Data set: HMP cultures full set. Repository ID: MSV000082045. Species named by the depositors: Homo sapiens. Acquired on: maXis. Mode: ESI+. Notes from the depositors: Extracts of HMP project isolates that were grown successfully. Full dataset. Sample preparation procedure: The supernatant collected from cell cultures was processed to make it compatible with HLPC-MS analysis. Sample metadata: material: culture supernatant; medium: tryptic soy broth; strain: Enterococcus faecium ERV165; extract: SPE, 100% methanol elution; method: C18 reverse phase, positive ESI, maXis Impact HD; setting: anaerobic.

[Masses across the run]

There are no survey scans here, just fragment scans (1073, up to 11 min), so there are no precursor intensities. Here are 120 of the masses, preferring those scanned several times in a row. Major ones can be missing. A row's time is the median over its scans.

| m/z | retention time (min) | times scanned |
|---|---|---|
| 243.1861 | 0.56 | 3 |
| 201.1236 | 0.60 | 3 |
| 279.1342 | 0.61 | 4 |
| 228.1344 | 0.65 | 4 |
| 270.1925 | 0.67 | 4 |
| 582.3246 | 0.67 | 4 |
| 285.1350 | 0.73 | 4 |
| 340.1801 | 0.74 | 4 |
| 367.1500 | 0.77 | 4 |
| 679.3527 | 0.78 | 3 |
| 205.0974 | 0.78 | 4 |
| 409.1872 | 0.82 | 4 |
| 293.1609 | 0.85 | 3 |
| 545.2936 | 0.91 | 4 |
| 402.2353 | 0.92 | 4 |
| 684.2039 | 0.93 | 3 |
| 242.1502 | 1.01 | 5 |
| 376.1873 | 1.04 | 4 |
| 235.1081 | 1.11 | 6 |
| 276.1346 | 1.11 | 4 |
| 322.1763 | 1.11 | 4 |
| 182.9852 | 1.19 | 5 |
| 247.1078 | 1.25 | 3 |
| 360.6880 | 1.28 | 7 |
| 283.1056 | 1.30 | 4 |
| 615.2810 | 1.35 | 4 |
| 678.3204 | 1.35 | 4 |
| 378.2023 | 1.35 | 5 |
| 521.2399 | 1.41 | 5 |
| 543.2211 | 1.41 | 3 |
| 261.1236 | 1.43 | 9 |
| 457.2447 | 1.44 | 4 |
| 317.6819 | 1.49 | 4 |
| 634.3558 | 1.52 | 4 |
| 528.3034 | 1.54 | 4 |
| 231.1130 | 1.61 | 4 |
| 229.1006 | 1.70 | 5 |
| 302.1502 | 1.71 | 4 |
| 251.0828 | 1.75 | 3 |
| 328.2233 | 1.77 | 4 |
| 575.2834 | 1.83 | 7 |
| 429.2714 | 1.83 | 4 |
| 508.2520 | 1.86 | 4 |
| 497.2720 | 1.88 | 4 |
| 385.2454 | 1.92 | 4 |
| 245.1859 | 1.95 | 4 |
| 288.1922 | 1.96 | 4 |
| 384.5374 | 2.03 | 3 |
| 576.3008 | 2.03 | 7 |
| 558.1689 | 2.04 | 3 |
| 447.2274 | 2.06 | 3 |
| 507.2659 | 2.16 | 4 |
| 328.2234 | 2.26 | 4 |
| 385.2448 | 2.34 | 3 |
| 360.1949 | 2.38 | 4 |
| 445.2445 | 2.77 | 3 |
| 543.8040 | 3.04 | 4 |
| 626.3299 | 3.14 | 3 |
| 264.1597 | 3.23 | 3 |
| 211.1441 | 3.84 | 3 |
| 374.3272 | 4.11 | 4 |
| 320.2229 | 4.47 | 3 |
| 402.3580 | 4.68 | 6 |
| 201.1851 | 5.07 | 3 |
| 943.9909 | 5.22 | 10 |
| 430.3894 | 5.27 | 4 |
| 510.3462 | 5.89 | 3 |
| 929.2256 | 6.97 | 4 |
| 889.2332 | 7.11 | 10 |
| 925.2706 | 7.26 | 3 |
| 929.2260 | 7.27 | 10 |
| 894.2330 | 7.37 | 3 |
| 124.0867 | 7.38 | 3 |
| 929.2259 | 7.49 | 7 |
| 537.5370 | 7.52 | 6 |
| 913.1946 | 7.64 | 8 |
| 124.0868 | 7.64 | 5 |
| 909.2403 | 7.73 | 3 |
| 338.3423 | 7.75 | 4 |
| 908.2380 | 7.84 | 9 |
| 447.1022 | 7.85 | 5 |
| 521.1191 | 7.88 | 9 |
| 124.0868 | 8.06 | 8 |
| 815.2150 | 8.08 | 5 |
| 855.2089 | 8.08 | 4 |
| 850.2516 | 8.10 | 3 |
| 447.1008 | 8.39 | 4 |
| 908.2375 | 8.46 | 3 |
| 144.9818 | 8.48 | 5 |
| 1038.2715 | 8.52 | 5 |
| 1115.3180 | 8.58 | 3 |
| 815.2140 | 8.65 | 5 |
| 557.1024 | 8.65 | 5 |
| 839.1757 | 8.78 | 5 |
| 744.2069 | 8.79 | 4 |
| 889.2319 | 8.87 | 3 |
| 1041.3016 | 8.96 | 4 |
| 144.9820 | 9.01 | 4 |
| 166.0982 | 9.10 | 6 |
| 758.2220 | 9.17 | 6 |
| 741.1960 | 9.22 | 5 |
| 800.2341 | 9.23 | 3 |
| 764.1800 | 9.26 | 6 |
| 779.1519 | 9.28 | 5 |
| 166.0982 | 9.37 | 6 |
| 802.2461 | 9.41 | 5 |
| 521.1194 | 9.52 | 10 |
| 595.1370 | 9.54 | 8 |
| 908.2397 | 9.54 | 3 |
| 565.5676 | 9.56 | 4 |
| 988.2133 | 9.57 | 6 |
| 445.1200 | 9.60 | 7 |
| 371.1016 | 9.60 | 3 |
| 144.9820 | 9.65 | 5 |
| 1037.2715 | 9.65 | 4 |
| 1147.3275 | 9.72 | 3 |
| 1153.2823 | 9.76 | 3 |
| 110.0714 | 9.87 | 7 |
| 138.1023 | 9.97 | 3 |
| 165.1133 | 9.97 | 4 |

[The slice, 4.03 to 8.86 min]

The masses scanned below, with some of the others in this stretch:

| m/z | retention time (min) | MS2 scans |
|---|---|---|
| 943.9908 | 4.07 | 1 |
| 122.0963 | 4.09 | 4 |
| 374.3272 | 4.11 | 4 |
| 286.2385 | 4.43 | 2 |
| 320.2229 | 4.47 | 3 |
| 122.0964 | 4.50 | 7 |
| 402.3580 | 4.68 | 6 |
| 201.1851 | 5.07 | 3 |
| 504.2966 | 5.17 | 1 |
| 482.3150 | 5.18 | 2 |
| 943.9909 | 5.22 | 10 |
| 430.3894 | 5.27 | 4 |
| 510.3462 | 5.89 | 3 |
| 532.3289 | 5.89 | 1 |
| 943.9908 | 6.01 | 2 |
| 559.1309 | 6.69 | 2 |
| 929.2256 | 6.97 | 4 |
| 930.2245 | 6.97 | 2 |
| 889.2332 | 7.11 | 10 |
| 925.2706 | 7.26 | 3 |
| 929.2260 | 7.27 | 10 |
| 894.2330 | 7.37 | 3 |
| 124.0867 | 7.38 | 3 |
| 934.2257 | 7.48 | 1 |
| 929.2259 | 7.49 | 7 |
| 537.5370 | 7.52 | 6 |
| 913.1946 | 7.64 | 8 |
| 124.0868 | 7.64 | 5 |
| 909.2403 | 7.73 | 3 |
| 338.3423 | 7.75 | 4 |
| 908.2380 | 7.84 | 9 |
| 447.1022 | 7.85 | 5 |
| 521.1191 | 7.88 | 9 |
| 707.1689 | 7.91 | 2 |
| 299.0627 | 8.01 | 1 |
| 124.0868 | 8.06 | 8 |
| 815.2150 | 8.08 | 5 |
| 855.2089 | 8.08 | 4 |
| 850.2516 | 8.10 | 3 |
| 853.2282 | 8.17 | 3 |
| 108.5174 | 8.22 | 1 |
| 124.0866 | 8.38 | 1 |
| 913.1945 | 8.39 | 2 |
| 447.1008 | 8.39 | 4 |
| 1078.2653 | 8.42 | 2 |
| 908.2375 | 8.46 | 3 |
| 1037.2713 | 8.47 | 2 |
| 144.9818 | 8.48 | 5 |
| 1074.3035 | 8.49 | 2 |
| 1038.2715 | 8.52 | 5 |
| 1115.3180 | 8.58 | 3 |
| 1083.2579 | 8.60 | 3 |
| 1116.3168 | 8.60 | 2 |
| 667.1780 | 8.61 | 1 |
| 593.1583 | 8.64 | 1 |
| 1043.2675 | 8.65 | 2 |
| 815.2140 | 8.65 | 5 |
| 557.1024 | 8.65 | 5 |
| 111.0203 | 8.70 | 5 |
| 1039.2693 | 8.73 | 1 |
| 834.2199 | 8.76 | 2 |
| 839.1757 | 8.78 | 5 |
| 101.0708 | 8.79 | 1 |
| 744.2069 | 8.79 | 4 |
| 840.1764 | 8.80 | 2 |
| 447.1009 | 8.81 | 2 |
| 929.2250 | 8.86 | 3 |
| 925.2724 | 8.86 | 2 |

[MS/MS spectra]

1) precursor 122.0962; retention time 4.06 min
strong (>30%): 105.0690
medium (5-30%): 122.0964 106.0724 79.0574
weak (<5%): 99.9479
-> Ion formula C8H12N+; adduct and structure open. This scan alone may not settle the call. Estimated probability 0.97.
Peak formulas, by exact mass:
  122.0964 C8H12N+ (precursor)
  105.0690 C8H9+ loss of NH3

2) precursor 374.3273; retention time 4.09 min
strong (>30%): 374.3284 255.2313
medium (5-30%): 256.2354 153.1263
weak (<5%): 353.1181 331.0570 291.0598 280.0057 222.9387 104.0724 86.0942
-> Tentative composition C21H44NO4+. Estimated probability 0.57.
Peak formulas, by exact mass:
  374.3284 C21H44NO4+ (precursor)
  255.2313 C16H31O2+
  153.1263 C10H17O+

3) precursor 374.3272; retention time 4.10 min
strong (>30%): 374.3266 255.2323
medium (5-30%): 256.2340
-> Ion formula C21H44NO4+; adduct and structure open. This scan alone may not settle the call. Estimated probability 0.93.
Peak formulas, by exact mass:
  374.3266 C21H44NO4+ (precursor)
  255.2323 C16H31O2+

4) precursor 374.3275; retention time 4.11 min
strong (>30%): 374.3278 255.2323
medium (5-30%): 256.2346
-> Ion formula C21H44NO4+; adduct and structure open. This scan alone may not settle the call. Estimated probability 0.93.
Peak formulas, by exact mass:
  374.3278 C21H44NO4+ (precursor)
  255.2323 C16H31O2+

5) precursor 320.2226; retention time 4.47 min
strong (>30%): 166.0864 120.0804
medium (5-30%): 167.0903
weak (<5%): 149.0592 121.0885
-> Tentative: Phe-C10:0 (C19H29NO3, [M+H]+), C(CCCCC)CCCC(=O)NC(Cc1ccccc1)C(=O)O, or a close isomer.
Peak formulas, by exact mass:
  166.0864 C9H12NO2+
  149.0592 C9H9O2+
  120.0804 C8H10N+

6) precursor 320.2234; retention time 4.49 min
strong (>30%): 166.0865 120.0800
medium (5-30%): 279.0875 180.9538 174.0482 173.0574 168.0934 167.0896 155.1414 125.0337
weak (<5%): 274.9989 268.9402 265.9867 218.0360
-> [M+H]+ of C19H29NO3; probably Phe-C10:0, CCCCCCCCCC(=O)NC(Cc1ccccc1)C(=O)O or a near isomer. This scan alone may not settle the call. Estimated probability 0.70.
Possible structures for C19H29NO3 [M+H]+ (probability):
  Phe-C10:0, CCCCCCCCCC(=O)NC(Cc1ccccc1)C(=O)O (0.38)
  2-(3,7-dimethyloctanoylamino)-3-phenylpropanoic acid, CC(C)CCCC(C)CC(=O)NC(Cc1ccccc1)C(=O)O (0.11)
  something else (0.51)
Peak formulas, by exact mass:
  166.0865 C9H12NO2+
  155.1414 C10H19O+
  120.0800 C8H10N+

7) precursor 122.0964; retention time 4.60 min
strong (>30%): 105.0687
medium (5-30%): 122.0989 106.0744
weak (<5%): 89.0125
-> Ion formula C8H12N+; adduct and structure open. This scan alone may not settle the call. Estimated probability 0.92.
Peak formulas, by exact mass:
  105.0687 C8H9+ loss of NH3

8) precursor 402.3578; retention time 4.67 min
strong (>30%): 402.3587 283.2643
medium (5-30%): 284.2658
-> [M]+ of C23H48NO4; probably 2-hexadecanoyloxyethyl-bis(2-hydroxyethyl)-methylazanium, CCCCCCCCCCCCCCCC(=O)OCC[N+](C)(CCO)CCO or a near isomer. Estimated probability 0.70.
Peak formulas, by exact mass:
  402.3587 C23H48NO4+ (precursor)
  283.2643 C18H35O2+

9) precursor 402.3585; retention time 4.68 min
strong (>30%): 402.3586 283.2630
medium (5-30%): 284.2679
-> [M]+ of C23H48NO4; probably 2-hexadecanoyloxyethyl-bis(2-hydroxyethyl)-methylazanium, CCCCCCCCCCCCCCCC(=O)OCC[N+](C)(CCO)CCO or a near isomer. Estimated probability 0.70.
Peak formulas, by exact mass:
  402.3586 C23H48NO4+ (precursor)
  283.2630 C18H35O2+

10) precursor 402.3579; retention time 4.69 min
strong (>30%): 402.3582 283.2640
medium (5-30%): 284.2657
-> [M]+ of C23H48NO4; probably 2-hexadecanoyloxyethyl-bis(2-hydroxyethyl)-methylazanium, CCCCCCCCCCCCCCCC(=O)OCC[N+](C)(CCO)CCO or a near isomer. Estimated probability 0.70.
Peak formulas, by exact mass:
  402.3582 C23H48NO4+ (precursor)
  283.2640 C18H35O2+

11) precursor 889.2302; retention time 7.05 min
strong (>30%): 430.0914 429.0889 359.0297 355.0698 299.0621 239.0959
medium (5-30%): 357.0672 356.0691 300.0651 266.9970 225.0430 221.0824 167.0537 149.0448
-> Reads as siloxane background ion. Estimated probability 0.95.

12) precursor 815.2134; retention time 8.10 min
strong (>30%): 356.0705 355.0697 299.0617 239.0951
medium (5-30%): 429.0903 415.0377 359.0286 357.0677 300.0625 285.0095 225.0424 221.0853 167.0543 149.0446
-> Reads as siloxane background ion. Estimated probability 0.95.

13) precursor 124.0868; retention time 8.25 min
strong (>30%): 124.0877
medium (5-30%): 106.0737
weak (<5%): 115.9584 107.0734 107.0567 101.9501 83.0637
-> Ion formula C6H10N3+; adduct and structure open. This scan alone may not settle the call.

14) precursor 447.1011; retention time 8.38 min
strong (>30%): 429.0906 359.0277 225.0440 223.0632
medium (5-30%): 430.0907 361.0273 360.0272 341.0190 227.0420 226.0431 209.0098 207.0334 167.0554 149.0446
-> Reads as siloxane background ion. Estimated probability 0.95.

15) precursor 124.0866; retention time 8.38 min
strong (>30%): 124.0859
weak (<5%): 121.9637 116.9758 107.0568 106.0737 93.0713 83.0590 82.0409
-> Ion formula C6H10N3+; adduct and structure open. This scan alone may not settle the call.

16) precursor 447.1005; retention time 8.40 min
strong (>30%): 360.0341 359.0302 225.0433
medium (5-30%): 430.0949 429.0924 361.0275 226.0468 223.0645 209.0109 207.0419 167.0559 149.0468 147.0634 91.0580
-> Reads as siloxane background ion. Estimated probability 0.95.

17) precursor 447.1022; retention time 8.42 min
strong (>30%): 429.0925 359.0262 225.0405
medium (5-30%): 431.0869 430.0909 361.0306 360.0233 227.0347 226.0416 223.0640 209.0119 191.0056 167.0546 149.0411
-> Reads as siloxane background ion. Estimated probability 0.95.

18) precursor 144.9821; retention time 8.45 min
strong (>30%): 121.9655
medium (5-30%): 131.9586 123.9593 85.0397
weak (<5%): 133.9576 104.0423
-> Reads as inorganic or metal-containing ion. Estimated probability 0.80.

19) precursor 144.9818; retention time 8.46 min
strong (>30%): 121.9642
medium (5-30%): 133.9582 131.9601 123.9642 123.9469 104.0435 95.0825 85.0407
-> Reads as inorganic or metal-containing ion. Estimated probability 0.80.

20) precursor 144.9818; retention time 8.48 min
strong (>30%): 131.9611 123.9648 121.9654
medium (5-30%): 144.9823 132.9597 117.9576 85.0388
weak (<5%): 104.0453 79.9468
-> Tentative composition C2H7ClO3P+. This scan alone may not settle the call. Some main peaks are unassigned, so the spectrum may be mixed.

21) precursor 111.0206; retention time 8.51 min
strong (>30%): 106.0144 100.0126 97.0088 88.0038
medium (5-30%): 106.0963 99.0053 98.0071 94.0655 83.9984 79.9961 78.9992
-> No confident formula. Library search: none.

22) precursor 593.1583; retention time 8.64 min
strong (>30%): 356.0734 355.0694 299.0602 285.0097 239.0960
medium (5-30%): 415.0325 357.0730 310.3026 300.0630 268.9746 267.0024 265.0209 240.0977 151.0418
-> Reads as siloxane background ion. Estimated probability 0.95.

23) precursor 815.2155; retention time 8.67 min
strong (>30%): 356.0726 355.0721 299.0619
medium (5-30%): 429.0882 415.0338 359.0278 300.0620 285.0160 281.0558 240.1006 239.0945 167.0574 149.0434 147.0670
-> Reads as siloxane background ion. Estimated probability 0.95.

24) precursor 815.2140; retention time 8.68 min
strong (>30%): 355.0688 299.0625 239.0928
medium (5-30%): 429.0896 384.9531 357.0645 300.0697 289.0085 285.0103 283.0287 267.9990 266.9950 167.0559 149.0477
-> Reads as siloxane background ion. This scan alone may not settle the call. Estimated probability 0.93.

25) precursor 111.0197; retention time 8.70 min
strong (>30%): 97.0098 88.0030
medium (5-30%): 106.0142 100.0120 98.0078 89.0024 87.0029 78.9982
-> Tentative composition C2H8O3P+. This scan alone may not settle the call. Some main peaks are unassigned, so the spectrum may be mixed.

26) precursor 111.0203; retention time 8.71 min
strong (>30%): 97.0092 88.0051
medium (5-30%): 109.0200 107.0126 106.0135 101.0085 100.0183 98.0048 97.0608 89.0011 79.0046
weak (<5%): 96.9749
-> Tentative composition C2H8O3P+. This scan alone may not settle the call. Some main peaks are unassigned, so the spectrum may be mixed.

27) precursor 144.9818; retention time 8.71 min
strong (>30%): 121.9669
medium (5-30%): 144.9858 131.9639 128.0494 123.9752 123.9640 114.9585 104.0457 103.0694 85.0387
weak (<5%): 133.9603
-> Reads as inorganic or metal-containing ion. Estimated probability 0.80.

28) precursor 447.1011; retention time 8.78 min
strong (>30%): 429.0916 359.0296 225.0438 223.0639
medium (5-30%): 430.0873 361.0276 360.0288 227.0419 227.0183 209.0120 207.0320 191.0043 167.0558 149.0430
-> Reads as siloxane background ion. Estimated probability 0.95.

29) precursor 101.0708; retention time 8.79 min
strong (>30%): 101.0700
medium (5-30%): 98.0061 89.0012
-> Tentative composition C4H9N2O+. This scan alone may not settle the call.

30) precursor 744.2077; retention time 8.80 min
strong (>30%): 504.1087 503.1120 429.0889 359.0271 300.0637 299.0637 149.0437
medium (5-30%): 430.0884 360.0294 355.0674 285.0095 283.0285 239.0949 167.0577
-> Candidate ion formulas, none certain: C30H38N3O19+ 0.08. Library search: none.

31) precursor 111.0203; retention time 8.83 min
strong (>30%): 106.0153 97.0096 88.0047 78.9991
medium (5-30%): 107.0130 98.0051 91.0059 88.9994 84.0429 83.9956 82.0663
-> Tentative composition C2H8O3P+. This scan alone may not settle the call. Some main peaks are unassigned, so the spectrum may be mixed.

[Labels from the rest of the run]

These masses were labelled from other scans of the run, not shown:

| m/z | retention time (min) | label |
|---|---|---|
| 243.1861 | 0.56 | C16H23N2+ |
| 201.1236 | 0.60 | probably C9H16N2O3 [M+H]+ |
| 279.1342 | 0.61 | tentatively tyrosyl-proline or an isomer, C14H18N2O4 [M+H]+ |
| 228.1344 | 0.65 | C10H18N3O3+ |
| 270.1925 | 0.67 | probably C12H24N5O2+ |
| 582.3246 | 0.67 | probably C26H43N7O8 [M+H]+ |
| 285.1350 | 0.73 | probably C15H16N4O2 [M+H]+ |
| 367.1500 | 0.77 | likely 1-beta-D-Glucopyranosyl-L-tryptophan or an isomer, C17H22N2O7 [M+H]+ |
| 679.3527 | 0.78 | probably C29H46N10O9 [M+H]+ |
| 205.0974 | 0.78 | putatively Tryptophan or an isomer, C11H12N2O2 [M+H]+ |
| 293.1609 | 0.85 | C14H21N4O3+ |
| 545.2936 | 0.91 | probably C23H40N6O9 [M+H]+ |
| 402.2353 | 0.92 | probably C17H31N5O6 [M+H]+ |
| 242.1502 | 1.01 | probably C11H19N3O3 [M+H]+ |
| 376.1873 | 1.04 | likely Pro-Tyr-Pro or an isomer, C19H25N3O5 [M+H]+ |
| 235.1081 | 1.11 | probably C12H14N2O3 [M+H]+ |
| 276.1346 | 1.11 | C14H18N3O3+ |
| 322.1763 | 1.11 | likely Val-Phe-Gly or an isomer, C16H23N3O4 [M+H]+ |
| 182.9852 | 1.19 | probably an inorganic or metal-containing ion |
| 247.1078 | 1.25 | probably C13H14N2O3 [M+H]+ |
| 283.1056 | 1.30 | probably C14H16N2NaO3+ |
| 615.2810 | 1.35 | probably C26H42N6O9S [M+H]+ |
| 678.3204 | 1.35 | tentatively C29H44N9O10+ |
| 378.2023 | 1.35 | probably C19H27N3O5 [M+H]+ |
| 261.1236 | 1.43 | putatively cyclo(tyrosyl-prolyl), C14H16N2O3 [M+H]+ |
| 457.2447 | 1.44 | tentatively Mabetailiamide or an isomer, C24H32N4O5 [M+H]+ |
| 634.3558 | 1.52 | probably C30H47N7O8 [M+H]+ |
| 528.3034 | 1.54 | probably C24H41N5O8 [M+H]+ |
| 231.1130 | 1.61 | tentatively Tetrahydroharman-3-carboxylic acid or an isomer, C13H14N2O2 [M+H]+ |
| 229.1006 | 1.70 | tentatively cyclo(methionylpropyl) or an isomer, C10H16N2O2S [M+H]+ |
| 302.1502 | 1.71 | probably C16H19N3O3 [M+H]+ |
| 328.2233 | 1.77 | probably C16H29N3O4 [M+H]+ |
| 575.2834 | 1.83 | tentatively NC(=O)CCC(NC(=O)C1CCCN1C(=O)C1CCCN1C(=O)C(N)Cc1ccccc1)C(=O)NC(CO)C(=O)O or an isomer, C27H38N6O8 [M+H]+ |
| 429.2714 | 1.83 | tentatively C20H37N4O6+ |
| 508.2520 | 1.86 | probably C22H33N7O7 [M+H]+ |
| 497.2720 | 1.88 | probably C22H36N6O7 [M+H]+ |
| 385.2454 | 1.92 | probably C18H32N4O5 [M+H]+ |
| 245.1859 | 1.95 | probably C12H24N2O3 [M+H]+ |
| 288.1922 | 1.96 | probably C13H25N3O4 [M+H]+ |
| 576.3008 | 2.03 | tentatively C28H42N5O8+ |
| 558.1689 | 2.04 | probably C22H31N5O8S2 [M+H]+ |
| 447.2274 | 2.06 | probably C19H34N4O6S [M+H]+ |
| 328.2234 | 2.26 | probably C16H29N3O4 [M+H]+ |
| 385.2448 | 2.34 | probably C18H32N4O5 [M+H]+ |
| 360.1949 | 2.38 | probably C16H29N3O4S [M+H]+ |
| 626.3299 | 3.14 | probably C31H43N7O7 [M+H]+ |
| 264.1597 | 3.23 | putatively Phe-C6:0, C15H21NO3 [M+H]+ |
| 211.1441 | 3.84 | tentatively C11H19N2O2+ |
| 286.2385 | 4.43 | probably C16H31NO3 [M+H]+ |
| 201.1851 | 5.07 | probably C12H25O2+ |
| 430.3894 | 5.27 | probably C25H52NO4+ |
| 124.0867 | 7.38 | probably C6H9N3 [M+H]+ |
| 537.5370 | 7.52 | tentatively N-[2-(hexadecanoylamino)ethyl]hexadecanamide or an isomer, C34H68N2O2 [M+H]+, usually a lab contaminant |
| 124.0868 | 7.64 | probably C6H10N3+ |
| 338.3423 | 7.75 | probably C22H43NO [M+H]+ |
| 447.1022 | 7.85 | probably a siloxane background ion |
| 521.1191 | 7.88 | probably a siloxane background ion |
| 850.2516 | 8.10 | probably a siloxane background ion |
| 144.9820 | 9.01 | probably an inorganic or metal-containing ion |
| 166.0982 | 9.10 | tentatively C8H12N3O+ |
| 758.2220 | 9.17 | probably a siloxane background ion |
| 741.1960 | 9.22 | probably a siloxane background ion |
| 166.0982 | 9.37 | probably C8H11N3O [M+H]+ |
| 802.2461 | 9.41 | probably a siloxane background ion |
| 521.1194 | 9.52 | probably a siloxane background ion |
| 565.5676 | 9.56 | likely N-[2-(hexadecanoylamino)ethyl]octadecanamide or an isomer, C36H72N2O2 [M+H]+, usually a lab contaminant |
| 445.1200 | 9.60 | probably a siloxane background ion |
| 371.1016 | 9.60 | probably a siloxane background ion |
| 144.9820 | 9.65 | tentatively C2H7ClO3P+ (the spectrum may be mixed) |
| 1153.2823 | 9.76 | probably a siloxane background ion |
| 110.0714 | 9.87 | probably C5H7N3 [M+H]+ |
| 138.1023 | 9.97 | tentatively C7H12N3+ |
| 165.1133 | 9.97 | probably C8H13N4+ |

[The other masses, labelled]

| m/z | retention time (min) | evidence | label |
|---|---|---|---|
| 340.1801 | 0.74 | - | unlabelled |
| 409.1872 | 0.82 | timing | probably [2M+H]+ of the molecule that gives 205.0974 (putatively Tryptophan or an isomer) |
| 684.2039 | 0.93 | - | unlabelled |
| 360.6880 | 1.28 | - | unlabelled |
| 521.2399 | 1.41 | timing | probably [2M+H]+ of the molecule that gives 261.1236 (putatively cyclo(tyrosyl-prolyl)) |
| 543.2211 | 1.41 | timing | probably [2M+Na]+ of the molecule that gives 261.1236 (putatively cyclo(tyrosyl-prolyl)) |
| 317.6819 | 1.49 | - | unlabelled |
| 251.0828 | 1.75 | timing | probably [M+Na]+ of the molecule that gives 229.1006 (tentatively cyclo(methionylpropyl) or an isomer) |
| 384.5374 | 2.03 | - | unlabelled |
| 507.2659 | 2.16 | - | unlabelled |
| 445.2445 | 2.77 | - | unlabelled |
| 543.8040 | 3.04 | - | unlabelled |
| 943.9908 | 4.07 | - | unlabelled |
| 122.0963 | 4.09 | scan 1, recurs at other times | probably C8H12N+ (perhaps background, or a peak's tail) |
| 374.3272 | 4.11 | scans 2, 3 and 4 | tentatively C21H44NO4+ |
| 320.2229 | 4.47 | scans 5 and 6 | likely Phe-C10:0 or an isomer, C19H29NO3 [M+H]+ |
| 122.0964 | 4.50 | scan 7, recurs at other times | probably C8H12N+ (perhaps background, or a peak's tail) |
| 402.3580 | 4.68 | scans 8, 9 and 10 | likely 2-hexadecanoyloxyethyl-bis(2-hydroxyethyl)-methylazanium or an isomer, C23H48NO4 [M]+, usually a lab contaminant |
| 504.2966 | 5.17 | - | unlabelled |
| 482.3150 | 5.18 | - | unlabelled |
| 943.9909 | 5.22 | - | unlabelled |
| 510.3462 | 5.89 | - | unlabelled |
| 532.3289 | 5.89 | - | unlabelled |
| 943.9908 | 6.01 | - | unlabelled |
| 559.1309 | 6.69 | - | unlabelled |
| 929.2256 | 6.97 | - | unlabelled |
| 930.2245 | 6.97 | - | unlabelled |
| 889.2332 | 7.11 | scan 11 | probably a siloxane background ion |
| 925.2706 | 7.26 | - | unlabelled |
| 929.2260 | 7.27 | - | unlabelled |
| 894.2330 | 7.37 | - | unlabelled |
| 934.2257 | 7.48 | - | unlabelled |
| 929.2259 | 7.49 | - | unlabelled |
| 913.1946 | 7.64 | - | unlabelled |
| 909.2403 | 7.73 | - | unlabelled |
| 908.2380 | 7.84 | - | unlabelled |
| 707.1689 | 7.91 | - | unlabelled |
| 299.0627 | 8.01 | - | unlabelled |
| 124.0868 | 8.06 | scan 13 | probably C6H10N3+ |
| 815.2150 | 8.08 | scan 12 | probably a siloxane background ion |
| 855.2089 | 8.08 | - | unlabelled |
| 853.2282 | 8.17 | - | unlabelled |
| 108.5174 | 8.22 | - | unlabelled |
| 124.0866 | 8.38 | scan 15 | probably C6H10N3+ |
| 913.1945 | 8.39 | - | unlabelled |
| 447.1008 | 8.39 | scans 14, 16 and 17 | probably a siloxane background ion |
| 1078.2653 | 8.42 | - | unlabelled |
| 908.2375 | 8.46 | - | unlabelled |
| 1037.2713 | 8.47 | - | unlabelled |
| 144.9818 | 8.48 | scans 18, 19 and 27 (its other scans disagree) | probably an inorganic or metal-containing ion |
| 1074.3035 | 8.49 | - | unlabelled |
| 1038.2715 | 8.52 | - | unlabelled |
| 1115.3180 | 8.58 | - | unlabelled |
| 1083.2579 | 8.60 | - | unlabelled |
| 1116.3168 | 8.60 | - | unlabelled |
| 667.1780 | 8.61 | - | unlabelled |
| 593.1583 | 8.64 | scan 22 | probably a siloxane background ion |
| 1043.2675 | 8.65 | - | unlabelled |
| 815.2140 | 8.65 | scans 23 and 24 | probably a siloxane background ion |
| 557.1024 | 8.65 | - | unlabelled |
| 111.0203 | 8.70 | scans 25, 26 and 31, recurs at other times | tentatively C2H8O3P+ (the spectrum may be mixed) (perhaps background, or a peak's tail) |
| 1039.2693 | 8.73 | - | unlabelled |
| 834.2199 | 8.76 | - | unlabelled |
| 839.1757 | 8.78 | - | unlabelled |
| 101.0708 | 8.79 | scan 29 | tentatively C4H9N2O+ |
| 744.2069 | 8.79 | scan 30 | unlabelled |
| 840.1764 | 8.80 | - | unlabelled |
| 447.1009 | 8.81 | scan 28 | probably a siloxane background ion |
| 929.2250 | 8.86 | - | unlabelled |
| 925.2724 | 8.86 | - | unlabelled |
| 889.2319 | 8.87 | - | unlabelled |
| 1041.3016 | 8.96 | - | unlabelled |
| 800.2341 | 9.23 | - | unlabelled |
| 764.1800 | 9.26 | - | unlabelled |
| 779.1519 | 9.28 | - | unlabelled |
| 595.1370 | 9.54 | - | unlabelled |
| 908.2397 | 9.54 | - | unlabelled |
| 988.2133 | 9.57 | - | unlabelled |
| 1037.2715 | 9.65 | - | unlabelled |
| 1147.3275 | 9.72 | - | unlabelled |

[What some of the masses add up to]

- At 0.78 min, 2 masses probably come from one molecule, putatively Tryptophan or an isomer (C11H12N2O2): 205.0974 [M+H]+ and 409.1872 [2M+H]+.
- At 1.43 min, 3 masses probably come from one molecule, putatively cyclo(tyrosyl-prolyl) (C14H16N2O3): 261.1236 [M+H]+, 521.2399 [2M+H]+ and 543.2211 [2M+Na]+.
- At 1.70 min, 2 masses probably come from one molecule, tentatively cyclo(methionylpropyl) or an isomer (C10H16N2O2S): 229.1006 [M+H]+ and 251.0828 [M+Na]+.